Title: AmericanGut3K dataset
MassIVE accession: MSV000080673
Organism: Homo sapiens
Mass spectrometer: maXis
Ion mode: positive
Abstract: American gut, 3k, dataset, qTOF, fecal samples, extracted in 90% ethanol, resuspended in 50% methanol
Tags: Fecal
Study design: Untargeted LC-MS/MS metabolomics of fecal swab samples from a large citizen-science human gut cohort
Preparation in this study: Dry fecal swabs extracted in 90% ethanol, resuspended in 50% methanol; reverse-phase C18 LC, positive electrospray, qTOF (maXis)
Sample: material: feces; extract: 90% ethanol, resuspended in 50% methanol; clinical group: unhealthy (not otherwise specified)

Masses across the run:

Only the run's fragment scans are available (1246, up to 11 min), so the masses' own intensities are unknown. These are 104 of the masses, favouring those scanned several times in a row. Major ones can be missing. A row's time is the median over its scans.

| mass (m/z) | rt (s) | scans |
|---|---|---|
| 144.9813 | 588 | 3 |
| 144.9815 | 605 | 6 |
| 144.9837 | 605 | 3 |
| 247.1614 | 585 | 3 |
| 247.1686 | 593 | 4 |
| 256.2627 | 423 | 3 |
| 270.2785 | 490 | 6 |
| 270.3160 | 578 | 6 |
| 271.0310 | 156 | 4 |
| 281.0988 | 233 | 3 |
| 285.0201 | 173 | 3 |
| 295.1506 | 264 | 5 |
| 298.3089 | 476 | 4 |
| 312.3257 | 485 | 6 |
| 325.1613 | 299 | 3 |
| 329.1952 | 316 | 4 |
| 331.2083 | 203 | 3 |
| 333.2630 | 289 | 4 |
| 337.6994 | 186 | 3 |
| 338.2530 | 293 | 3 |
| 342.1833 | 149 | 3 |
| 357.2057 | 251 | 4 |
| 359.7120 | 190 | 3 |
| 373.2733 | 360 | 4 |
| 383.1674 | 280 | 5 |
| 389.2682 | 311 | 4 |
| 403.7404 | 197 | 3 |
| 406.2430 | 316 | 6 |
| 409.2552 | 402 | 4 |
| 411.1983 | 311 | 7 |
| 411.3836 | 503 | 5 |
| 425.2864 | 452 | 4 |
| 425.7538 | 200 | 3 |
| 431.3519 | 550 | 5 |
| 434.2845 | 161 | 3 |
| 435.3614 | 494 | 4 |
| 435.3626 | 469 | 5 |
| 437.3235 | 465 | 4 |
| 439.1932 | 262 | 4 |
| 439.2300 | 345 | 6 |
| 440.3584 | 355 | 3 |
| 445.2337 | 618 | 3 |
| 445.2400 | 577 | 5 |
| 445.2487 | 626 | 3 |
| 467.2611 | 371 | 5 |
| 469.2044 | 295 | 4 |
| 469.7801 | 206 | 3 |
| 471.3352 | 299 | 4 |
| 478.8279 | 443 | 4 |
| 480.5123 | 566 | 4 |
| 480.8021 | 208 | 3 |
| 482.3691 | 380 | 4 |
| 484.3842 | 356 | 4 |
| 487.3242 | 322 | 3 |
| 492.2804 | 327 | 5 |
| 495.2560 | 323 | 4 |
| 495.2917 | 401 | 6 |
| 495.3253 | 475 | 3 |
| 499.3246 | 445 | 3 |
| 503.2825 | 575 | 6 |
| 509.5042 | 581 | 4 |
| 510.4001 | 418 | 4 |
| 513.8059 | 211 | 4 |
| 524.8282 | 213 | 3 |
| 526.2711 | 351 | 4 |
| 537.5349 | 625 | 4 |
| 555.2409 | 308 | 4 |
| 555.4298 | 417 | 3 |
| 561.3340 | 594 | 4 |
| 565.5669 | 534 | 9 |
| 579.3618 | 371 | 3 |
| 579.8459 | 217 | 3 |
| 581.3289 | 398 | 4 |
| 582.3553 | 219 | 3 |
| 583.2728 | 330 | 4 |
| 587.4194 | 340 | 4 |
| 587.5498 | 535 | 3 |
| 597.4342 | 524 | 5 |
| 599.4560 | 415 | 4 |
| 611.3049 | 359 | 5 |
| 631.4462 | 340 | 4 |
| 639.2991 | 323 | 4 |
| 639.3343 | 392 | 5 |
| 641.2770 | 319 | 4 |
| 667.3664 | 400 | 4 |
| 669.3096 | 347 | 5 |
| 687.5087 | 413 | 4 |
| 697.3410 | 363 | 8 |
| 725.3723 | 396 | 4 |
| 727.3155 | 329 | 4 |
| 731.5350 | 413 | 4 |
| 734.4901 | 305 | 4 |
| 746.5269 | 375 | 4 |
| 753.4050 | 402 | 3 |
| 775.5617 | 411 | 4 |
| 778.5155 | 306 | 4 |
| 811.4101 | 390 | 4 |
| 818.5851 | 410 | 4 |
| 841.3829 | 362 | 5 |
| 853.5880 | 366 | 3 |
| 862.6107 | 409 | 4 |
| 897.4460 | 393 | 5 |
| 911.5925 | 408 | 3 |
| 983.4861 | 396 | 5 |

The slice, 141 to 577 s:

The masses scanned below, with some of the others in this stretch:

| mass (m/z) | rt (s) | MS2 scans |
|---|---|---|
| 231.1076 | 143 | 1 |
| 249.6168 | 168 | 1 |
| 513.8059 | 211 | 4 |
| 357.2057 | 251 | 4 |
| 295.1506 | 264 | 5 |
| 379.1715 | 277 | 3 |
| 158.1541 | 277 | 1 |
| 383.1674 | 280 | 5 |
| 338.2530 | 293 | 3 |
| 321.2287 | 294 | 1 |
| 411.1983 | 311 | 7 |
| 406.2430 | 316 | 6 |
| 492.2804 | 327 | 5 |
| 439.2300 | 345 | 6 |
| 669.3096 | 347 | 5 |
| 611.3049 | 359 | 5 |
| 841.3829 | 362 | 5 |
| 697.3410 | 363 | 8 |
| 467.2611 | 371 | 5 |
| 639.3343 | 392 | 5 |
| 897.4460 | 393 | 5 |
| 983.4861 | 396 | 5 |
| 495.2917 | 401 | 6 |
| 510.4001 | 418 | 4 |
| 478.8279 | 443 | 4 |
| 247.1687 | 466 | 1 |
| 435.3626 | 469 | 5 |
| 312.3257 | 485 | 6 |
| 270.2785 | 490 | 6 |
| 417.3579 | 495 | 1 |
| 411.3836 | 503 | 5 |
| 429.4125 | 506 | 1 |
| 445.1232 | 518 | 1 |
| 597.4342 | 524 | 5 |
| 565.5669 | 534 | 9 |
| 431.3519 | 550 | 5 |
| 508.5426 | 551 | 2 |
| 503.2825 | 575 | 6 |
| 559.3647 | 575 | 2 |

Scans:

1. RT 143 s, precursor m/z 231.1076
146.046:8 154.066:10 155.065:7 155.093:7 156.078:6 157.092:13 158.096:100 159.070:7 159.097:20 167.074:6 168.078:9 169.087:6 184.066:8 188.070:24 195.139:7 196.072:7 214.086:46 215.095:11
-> Small ions: 158.096 C11H12N+.

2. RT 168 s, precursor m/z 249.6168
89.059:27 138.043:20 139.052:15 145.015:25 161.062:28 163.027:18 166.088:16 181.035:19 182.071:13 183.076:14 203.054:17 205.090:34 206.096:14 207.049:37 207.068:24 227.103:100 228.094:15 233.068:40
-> Not annotated.

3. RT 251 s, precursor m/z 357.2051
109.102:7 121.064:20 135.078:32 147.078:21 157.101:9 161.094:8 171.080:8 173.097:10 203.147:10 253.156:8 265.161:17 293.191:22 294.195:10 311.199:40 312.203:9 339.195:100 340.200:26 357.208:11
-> Ion C22H29O4+, likely [M+H]+ of C22H28O4; structure open. Likely class: Steroids and steroid derivatives.
Candidates for C22H28O4 [M+H]+, with the chance of each: CC(C(=O)O)C1CCC2C3CCC4=CC(=O)C=CC4(C)C3C(=O)CC12C, p=8%; CC1CC2C3CCC4=CC(=O)C=CC4(C)C3CCC2(C)C1C(=O)C(=O)O, p=5%; CC(C(=O)O)C1CCC2C3CCC4=CC(=O)C=CC4(C)C3CC(=O)C12C (in silico), p=5%; CC1CC2C3CCC4=CC(=O)C=CC4(C)C34OC4CC2(C)C1C(=O)CO, p=4%; other, p=78%
Peak assignments: 109.102: C8H13+; 121.064: C8H9O+; 157.101: C12H13+; 171.080: C12H11O+; 173.097: C12H13O+; 293.191: C21H25O+ (loss of CH2O2 + H2O); 311.199: C21H27O2+ (loss of CH2O2); 339.195: C22H27O3+ (loss of H2O); 357.208: precursor

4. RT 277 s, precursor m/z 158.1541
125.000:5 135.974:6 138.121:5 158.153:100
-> Best ion formula, uncertain: C9H20NO+.

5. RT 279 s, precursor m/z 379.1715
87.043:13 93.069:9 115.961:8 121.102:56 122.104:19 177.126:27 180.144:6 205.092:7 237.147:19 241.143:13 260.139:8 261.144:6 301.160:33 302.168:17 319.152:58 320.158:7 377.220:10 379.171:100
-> Ion C18H28NaO7+, likely [M+Na]+ of C18H28O7; structure open. Likely class: Carboxylic acids and derivatives.
Peak assignments: 87.043: C4H7O2+; 93.069: C7H9+; 121.102: C9H13+; 177.126: C12H17O+; 237.147: C14H21O3+; 241.143: C13H21O4+; 261.144: C14H22NaO3+; 379.171: precursor

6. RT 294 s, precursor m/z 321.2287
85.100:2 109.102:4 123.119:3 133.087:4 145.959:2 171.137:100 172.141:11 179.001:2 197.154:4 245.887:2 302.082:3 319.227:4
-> [M+H]+ of C16H32O6; best candidate, uncertain: 2-[2-[2-(2-hydroxyethoxy)ethoxy]ethoxy]ethyl octanoate, CCCCCCCC(=O)OCCOCCOCCOCCO. Likely class: Fatty Acyls. A better scan would help confirm this.
Candidates for C16H32O6 [M+H]+, with the chance of each: 2-[2-[2-(2-hydroxyethoxy)ethoxy]ethoxy]ethyl octanoate, CCCCCCCC(=O)OCCOCCOCCOCCO, p=69%; other, p=31%
Peak assignments: 171.137: C10H19O2+

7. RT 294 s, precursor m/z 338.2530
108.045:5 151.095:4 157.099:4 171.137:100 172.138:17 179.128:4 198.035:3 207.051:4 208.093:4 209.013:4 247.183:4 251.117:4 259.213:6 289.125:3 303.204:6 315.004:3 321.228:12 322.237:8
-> Appears at about the same time as scan 6, and the two masses fit one molecule, C16H32O6, as [M+H]+ there and [M+NH4]+ here. So this ion is probably C16H36NO6+.
Peak assignments: 171.137: C10H19O2+; 179.128: C8H19O4+; 321.228: C16H33O6+ (loss of NH3)

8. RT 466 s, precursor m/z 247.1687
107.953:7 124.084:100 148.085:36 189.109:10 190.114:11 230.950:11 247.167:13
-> Best ion formula, uncertain: C16H23O2+. A better scan would help confirm this. Much of the strong signal is not assigned to this ion.

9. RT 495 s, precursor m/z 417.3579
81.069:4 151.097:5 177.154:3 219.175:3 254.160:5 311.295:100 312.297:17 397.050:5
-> Ion C24H49O5+, likely [M+H]+ of C24H48O5; structure open. Likely class: Fatty Acyls.
Candidates for C24H48O5 [M+H]+, with the chance of each: 2-[2-(2-hydroxyethoxy)ethoxy]ethyl octadecanoate, CCCCCCCCCCCCCCCCCC(=O)OCCOCCOCCO, p=43%; 2-[2-(2-hydroxyethoxy)ethoxy]ethyl 16-methylheptadecanoate, CC(C)CCCCCCCCCCCCCCC(=O)OCCOCCOCCO, p=23%; other, p=34%
Peak assignments: 81.069: C6H9+; 151.097: C6H15O4+; 311.295: C20H39O2+

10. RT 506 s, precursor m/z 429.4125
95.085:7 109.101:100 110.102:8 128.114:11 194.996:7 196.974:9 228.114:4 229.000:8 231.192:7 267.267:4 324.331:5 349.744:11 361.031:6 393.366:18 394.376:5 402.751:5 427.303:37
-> Small ions: 109.101 C8H13+, 95.085 C7H11+.

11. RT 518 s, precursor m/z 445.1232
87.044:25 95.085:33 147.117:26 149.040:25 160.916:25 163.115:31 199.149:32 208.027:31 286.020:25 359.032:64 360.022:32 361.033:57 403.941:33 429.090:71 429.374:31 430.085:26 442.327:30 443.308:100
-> Likely siloxane background ion. A better scan would help confirm this.

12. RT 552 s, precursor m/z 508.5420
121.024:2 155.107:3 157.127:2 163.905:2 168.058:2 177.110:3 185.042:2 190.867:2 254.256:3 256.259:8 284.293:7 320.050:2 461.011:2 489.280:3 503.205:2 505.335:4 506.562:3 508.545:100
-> Best ion formula, uncertain: C34H70NO+. A better scan would help confirm this.

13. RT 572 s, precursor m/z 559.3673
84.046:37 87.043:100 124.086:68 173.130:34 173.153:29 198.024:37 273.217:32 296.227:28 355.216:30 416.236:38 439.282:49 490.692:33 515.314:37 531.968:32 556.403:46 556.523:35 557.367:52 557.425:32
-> Small ions: 124.086 C6H10N3+, 87.043 C4H7O2+.

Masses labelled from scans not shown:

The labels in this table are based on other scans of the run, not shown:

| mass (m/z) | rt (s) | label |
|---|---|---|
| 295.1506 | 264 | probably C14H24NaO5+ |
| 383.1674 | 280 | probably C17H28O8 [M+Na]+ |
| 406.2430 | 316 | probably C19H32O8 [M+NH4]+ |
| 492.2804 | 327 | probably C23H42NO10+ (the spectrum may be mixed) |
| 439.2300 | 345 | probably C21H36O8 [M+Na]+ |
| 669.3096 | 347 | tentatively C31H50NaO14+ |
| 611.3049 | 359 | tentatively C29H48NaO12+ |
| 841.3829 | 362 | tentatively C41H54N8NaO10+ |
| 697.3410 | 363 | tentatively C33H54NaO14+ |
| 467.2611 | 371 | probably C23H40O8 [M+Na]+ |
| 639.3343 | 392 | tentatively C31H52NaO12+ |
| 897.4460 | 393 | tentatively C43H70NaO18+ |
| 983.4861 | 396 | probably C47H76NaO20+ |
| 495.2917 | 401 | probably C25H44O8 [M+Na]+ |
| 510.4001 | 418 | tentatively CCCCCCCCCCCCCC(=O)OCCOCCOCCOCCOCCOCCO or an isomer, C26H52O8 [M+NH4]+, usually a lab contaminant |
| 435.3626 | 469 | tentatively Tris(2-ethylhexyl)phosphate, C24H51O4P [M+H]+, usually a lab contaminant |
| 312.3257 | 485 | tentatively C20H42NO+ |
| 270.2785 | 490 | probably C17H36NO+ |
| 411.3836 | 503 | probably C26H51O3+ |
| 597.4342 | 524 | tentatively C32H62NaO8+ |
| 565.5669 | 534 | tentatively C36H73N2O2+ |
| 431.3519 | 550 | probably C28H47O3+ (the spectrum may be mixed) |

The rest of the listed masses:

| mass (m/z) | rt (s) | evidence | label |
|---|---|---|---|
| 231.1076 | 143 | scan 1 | not assigned |
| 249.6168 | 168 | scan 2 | not assigned |
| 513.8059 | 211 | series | likely a PEG-type polymer or detergent, in a series 44.026 Da apart in neutral mass |
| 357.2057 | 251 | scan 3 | probably C22H28O4 [M+H]+ |
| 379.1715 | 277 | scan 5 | probably C18H28O7 [M+Na]+ |
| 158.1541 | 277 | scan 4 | tentatively C9H20NO+ |
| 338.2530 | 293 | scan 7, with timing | probably [M+NH4]+ of the molecule that gives 321.2287 (C16H32O6), usually a lab contaminant |
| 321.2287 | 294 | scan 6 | tentatively 2-[2-[2-(2-hydroxyethoxy)ethoxy]ethoxy]ethyl octanoate, C16H32O6 [M+H]+, usually a lab contaminant |
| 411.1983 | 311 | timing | probably [M+Na]+ of the molecule that gives 406.2430 (C19H32O8) |
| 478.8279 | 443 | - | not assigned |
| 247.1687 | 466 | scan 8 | tentatively C16H23O2+ (the spectrum may be mixed) |
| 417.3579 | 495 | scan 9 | probably C24H48O5 [M+H]+ |
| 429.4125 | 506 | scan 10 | not assigned |
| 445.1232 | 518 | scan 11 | probably a siloxane background ion |
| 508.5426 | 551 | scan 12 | tentatively C34H70NO+ |
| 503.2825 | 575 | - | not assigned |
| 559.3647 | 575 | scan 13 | not assigned |

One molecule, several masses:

- At 294 s, 2 masses probably come from one molecule, tentatively 2-[2-[2-(2-hydroxyethoxy)ethoxy]ethoxy]ethyl octanoate (C16H32O6), usually a lab contaminant: 321.2287 [M+H]+ and 338.2530 [M+NH4]+.
- At 316 s, 2 masses probably come from one molecule, C19H32O8: 406.2430 [M+NH4]+ and 411.1983 [M+Na]+.